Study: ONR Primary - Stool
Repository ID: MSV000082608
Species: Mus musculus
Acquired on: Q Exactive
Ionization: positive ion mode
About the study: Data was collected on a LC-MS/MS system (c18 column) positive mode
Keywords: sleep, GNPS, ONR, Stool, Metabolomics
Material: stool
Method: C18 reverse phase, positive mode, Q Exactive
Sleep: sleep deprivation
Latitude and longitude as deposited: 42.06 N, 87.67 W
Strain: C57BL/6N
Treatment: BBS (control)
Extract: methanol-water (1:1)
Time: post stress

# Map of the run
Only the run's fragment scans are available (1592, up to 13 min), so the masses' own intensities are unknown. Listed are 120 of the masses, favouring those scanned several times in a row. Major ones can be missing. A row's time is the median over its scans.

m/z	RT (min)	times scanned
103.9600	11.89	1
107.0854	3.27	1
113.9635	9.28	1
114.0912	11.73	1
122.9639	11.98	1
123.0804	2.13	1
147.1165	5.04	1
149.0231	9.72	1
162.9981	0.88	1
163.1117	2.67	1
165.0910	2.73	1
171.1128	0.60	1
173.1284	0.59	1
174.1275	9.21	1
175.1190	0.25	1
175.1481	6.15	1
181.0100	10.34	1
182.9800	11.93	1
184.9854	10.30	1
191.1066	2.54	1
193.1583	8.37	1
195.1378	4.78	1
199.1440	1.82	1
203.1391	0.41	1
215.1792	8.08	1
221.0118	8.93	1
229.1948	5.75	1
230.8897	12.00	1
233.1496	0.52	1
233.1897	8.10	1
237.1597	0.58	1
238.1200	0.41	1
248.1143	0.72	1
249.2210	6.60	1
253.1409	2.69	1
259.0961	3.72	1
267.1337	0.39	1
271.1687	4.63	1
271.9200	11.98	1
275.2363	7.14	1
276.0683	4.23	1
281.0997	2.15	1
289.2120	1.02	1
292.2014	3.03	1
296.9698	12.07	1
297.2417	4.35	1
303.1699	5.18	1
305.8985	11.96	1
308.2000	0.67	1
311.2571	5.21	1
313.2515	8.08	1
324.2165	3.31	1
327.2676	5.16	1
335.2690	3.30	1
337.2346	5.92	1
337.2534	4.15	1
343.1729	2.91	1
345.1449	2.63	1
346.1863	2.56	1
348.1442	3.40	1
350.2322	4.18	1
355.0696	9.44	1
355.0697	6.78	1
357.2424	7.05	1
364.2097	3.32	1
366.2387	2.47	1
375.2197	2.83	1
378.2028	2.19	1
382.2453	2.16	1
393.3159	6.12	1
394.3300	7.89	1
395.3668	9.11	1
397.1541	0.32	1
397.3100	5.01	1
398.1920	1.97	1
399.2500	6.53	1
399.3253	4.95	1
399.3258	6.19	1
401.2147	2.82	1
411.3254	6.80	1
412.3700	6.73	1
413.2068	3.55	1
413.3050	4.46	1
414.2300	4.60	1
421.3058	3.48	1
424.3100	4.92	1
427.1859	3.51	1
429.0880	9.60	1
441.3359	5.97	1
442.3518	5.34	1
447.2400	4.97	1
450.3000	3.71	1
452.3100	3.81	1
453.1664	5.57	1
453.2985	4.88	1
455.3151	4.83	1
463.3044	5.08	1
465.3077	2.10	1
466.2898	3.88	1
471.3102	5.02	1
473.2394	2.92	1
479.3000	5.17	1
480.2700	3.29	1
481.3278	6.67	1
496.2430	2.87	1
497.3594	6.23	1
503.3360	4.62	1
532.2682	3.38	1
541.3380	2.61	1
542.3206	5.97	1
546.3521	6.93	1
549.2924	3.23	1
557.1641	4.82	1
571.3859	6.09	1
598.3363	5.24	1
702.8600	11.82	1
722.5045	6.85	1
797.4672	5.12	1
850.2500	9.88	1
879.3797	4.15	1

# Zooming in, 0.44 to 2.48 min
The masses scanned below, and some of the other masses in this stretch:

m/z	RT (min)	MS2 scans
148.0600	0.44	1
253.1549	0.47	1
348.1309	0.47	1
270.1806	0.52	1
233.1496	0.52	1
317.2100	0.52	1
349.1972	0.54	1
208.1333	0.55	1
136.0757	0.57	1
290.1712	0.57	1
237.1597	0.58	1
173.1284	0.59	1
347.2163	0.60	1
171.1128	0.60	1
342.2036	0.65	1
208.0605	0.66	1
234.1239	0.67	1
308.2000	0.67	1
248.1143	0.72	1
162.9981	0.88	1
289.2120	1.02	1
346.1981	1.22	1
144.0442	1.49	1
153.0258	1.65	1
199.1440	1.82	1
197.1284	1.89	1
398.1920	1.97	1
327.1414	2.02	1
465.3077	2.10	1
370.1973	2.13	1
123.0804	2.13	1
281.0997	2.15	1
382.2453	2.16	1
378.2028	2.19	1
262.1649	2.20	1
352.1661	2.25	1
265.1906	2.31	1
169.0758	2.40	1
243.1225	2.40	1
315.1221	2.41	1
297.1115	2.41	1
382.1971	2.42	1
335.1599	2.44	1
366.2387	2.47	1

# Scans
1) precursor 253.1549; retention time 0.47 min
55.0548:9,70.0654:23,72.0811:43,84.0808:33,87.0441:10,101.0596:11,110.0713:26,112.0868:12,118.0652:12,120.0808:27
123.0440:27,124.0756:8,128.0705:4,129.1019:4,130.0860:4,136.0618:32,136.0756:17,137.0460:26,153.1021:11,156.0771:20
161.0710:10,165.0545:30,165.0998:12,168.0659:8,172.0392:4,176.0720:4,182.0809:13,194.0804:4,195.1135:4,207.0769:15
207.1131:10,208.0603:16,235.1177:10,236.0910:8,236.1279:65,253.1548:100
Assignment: Likely formula C13H20N2O3 ([M+H]+, ion C13H21N2O3+).
Candidates for C13H20N2O3 [M+H]+, with the chance of each: N-(4-aminobutyl)-3-(3,4-dihydroxyphenyl)propanimidic acid, NCCCCNC(=O)CCc1ccc(O)c(O)c1, p=0.49; NCCCCNC(Cc1ccc(O)cc1)C(=O)O, p=0.05; other, p=0.46
Annotated peaks: 253.1548 = precursor; 236.1279 = C13H18NO3+ (NH3 lost); 207.1131 = C11H15N2O2+ (C2H6O lost); 195.1135 = C10H15N2O2+ (C3H6O lost); 194.0804 = C10H12NO3+ (C3H9N lost); 182.0809 = C9H12NO3+ (C4H9N lost); 168.0659 = C8H10NO3+ (C5H11N lost); 165.0545 = C9H9O3+ (C4H12N2 lost); 153.1021 = C8H13N2O+; 136.0756 = C8H10NO+; 130.0860 = C6H12NO2+; 129.1019 = C6H13N2O+; 128.0705 = C6H10NO2+; 124.0756 = C7H10NO+; 123.0440 = C7H7O2+; 120.0808 = C8H10N+; 118.0652 = C8H8N+; 101.0596 = C5H9O2+; 87.0441 = C4H7O2+; 84.0808 = C5H10N+; 72.0811 = C4H10N+; 70.0654 = C4H8N+; 55.0548 = C4H7+

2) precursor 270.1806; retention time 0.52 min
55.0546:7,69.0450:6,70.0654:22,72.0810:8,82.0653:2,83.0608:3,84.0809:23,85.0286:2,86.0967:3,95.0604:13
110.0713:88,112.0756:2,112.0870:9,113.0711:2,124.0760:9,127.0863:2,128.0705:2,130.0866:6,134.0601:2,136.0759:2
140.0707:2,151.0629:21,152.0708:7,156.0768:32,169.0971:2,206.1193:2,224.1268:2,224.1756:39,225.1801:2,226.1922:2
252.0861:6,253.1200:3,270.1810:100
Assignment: Likely formula C13H23N3O3 ([M+H]+, ion C13H24N3O3+).
Annotated peaks: 270.1810 = precursor; 224.1756 = C12H22N3O+ (CH2O2 lost); 156.0768 = C6H10N3O2+; 152.0708 = C8H10NO2+; 151.0629 = C8H9NO2+•; 130.0866 = C6H12NO2+; 124.0760 = C7H10NO+; 112.0870 = C5H10N3+; 110.0713 = C5H8N3+; 95.0604 = C5H7N2+; 84.0809 = C5H10N+; 72.0810 = C4H10N+; 70.0654 = C4H8N+; 69.0450 = C3H5N2+; 55.0546 = C4H7+

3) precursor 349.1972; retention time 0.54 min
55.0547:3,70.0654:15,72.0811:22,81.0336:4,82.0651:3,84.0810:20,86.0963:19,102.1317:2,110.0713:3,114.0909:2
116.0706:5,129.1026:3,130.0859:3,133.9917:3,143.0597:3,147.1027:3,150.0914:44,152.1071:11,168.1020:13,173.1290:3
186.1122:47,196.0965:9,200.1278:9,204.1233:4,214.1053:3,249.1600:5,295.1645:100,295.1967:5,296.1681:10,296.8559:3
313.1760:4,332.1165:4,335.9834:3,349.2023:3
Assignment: Likely formula C15H28N2O7 ([M+H]+, ion C15H29N2O7+).
Annotated peaks: 313.1760 = C15H25N2O5+ (2 H2O lost); 295.1645 = C15H23N2O4+ (3 H2O lost); 249.1600 = C14H21N2O2+; 200.1278 = C10H18NO3+; 186.1122 = C9H16NO3+; 168.1020 = C9H14NO2+; 152.1071 = C9H14NO+; 150.0914 = C9H12NO+; 116.0706 = C5H10NO2+; 86.0963 = C5H12N+; 84.0810 = C5H10N+; 81.0336 = C5H5O+; 72.0811 = C4H10N+; 70.0654 = C4H8N+

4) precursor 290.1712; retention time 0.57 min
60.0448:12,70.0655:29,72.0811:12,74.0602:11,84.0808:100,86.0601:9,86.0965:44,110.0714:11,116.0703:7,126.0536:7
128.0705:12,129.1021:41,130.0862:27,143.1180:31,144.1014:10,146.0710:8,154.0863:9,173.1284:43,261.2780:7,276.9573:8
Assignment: Likely formula C12H23N3O5 ([M+H]+, ion C12H24N3O5+).
Annotated peaks: 173.1284 = C8H17N2O2+; 154.0863 = C8H12NO2+; 146.0710 = C8H8N3+; 144.1014 = C7H14NO2+; 143.1180 = C7H15N2O+; 130.0862 = C6H12NO2+; 129.1021 = C6H13N2O+; 128.0705 = C6H10NO2+; 116.0703 = C5H10NO2+; 110.0714 = C5H8N3+; 86.0965 = C5H12N+; 86.0601 = C4H8NO+; 84.0808 = C5H10N+; 74.0602 = C3H8NO+; 72.0811 = C4H10N+; 70.0655 = C4H8N+; 60.0448 = C2H6NO+

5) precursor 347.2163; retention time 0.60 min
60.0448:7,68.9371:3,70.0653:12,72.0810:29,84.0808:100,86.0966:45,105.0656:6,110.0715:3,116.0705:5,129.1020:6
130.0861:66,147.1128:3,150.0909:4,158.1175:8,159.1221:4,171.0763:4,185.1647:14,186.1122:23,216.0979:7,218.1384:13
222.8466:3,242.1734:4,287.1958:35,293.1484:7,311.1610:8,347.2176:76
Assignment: Best ion formula, uncertain: C16H31N2O6+. Likely class: Carboxylic acids and derivatives.
Annotated peaks: 347.2176 = precursor; 287.1958 = C14H27N2O4+ (C2H4O2 lost); 218.1384 = C10H20NO4+; 186.1122 = C9H16NO3+; 185.1647 = C10H21N2O+; 158.1175 = C8H16NO2+; 130.0861 = C6H12NO2+; 129.1020 = C6H13N2O+; 116.0705 = C5H10NO2+; 105.0656 = C3H9N2O2+; 86.0966 = C5H12N+; 84.0808 = C5H10N+; 72.0810 = C4H10N+; 70.0653 = C4H8N+; 60.0448 = C2H6NO+

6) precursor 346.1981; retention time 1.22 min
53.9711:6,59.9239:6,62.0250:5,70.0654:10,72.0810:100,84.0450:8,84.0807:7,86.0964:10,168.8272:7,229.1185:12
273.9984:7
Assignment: Likely formula C15H27N3O6 ([M+H]+, ion C15H28N3O6+).
Annotated peaks: 229.1185 = C10H17N2O4+; 86.0964 = C5H12N+; 84.0807 = C5H10N+; 84.0450 = C4H6NO+; 72.0810 = C4H10N+; 70.0654 = C4H8N+

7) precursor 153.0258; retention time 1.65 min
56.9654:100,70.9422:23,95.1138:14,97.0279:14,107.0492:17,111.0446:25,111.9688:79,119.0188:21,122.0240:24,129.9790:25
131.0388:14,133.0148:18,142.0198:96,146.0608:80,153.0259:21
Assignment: Fragments with one fitting formula: 107.0492 C7H7O+.

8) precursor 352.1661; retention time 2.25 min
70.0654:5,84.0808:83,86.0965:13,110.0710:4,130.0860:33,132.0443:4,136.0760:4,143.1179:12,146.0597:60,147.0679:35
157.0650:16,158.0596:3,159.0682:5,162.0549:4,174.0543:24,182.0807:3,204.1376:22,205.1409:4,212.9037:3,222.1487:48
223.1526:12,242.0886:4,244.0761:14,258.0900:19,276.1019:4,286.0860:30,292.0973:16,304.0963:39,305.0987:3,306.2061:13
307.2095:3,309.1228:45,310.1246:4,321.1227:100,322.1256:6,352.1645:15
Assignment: Fragments with one fitting formula: 143.1179 C7H15N2O+, 86.0965 C5H12N+, 84.0808 C5H10N+. Commonly read as 84.0808 (lysine or pipecolate immonium), though other structures fit. Formula candidates: C20H22N3O3+ 0.09.

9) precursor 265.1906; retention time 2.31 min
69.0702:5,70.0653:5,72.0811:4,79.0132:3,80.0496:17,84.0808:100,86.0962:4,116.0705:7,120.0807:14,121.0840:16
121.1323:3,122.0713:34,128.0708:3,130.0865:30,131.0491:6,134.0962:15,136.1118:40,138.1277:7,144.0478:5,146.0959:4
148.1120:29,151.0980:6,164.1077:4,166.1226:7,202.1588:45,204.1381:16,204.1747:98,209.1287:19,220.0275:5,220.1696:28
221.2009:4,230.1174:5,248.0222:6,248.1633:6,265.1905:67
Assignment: Best ion formula, uncertain: C15H25N2O2+.
Annotated peaks: 265.1905 = precursor; 248.1633 = C15H22NO2+ (NH3 lost); 221.2009 = C14H25N2+ (CO2 lost); 220.1696 = C14H22NO+ (CH3NO lost); 209.1287 = C11H17N2O2+ (C4H8 lost); 204.1747 = C14H22N+ (CH3NO2 lost); 204.1381 = C13H18NO+ (C2H7NO lost); 202.1588 = C14H20N+ (CH5NO2 lost); 166.1226 = C10H16NO+ (C5H9NO lost); 148.1120 = C10H14N+; 146.0959 = C10H12N+; 138.1277 = C9H16N+; 136.1118 = C9H14N+; 134.0962 = C9H12N+; 131.0491 = C9H7O+; 130.0865 = C6H12NO2+; 120.0807 = C8H10N+; 116.0705 = C5H10NO2+; 84.0808 = C5H10N+; 80.0496 = C5H6N+; 72.0811 = C4H10N+; 70.0653 = C4H8N+; 69.0702 = C5H9+

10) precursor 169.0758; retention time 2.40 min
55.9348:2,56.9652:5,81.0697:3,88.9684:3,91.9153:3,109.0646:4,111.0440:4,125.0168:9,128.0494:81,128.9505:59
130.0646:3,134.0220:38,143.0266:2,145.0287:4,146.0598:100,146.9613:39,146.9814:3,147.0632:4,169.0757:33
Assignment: Probably not a sample metabolite as such: calcium adduct ion, CaC5H13N4+.

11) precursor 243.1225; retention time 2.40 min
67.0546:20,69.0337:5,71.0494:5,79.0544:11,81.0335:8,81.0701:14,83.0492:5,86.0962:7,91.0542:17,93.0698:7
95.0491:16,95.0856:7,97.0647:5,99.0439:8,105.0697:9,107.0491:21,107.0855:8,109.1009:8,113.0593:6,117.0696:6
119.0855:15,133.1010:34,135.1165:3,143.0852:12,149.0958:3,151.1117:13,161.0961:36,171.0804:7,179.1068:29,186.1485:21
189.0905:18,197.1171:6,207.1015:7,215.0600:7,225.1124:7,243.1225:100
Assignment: Mass differences fit 2 H2O to 207.1015, 3 H2O to 189.0905, CH2O2 + H2O to 179.1068, C6H10O5 to 81.0701. Fragments with one fitting formula: 151.1117 C10H15O+, 149.0958 C10H13O+, 135.1165 C10H15+, 133.1010 C10H13+, 119.0855 C9H11+, 109.1009 C8H13+, 107.0855 C8H11+, 107.0491 C7H7O+, 105.0697 C8H9+, 99.0439 C5H7O2+, 97.0647 C6H9O+, 95.0856 C7H11+, 95.0491 C6H7O+, 93.0698 C7H9+, 91.0542 C7H7+, 86.0962 C5H12N+, 83.0492 C5H7O+, 81.0701 C6H9+, 81.0335 C5H5O+, 79.0544 C6H7+, 71.0494 C4H7O+, 69.0337 C4H5O+, 67.0546 C5H7+. Commonly read as 91.0542 (benzyl or tropylium), 86.0962 (leucine or isoleucine immonium), though other structures fit.

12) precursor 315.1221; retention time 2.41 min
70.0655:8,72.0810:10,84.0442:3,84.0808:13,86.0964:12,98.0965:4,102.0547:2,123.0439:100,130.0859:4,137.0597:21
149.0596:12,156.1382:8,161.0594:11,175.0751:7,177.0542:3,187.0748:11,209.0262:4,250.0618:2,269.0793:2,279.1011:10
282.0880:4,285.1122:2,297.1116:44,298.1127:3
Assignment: Mass differences fit H2O to 297.1116, 2 H2O to 279.1011. Fragments with one fitting formula: 156.1382 C9H18NO+, 123.0439 C7H7O2+, 86.0964 C5H12N+, 84.0808 C5H10N+, 72.0810 C4H10N+, 70.0655 C4H8N+.

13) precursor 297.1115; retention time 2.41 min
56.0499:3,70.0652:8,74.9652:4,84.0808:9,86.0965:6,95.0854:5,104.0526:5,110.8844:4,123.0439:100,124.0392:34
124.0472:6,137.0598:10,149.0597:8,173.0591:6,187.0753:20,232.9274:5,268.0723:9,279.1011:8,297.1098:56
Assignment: Fragments with one fitting formula: 124.0392 C6H6NO2+, 123.0439 C7H7O2+, 86.0965 C5H12N+, 84.0808 C5H10N+, 70.0652 C4H8N+. Formula candidates: C10H21N2O6S+ 0.09.

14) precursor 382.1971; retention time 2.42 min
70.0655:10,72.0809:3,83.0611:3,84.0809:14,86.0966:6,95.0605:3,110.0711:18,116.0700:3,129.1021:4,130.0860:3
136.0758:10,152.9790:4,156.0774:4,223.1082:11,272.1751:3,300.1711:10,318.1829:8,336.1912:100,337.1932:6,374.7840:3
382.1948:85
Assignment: Likely formula C18H27N3O6 ([M+H]+, ion C18H28N3O6+). This scan alone may not settle the call.
Annotated peaks: 382.1948 = precursor; 336.1912 = C17H26N3O4+ (CH2O2 lost); 300.1711 = C17H22N3O2+; 223.1082 = C11H15N2O3+; 156.0774 = C6H10N3O2+; 136.0758 = C8H10NO+; 110.0711 = C5H8N3+; 86.0966 = C5H12N+; 84.0809 = C5H10N+; 70.0655 = C4H8N+

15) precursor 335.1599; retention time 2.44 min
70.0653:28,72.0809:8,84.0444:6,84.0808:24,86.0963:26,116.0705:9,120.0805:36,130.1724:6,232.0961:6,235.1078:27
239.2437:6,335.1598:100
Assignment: Best ion formula, uncertain: C17H23N2O5+.
Annotated peaks: 335.1598 = precursor; 235.1078 = C12H15N2O3+; 232.0961 = C13H14NO3+; 120.0805 = C8H10N+; 116.0705 = C5H10NO2+; 86.0963 = C5H12N+; 84.0808 = C5H10N+; 84.0444 = C4H6NO+; 72.0809 = C4H10N+; 70.0653 = C4H8N+

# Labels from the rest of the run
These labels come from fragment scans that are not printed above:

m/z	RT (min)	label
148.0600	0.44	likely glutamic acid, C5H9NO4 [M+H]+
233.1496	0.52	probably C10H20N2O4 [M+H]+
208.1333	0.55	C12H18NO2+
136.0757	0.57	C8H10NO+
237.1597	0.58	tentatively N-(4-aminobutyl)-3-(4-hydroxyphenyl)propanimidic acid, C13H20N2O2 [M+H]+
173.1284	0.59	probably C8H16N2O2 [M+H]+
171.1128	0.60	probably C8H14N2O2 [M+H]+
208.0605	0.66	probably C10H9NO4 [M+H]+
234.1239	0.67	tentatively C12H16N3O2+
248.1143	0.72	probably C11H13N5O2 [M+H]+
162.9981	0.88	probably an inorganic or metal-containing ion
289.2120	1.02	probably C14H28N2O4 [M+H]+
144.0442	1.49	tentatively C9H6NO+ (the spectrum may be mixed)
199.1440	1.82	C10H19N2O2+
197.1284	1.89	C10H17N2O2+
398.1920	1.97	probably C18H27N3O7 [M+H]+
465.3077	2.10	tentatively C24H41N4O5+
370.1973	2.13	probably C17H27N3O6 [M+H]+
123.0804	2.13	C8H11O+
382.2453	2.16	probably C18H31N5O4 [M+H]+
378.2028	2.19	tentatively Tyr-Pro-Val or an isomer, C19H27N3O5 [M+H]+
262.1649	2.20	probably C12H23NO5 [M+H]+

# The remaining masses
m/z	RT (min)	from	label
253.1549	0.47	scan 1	probably C13H20N2O3 [M+H]+
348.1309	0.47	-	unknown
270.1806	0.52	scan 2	probably C13H23N3O3 [M+H]+
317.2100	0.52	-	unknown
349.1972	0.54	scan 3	probably C15H28N2O7 [M+H]+
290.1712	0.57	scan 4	probably C12H23N3O5 [M+H]+
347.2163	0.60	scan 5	tentatively C16H31N2O6+
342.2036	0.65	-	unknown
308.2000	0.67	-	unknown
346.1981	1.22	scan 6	probably C15H27N3O6 [M+H]+
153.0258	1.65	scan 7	unknown
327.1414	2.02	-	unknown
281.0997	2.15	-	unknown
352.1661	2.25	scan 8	unknown
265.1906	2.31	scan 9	tentatively C15H25N2O2+
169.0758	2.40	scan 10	probably a calcium adduct ion
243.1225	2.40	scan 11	unknown
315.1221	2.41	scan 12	unknown
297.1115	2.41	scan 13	unknown
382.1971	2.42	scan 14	probably C18H27N3O6 [M+H]+
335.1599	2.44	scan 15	tentatively C17H23N2O5+
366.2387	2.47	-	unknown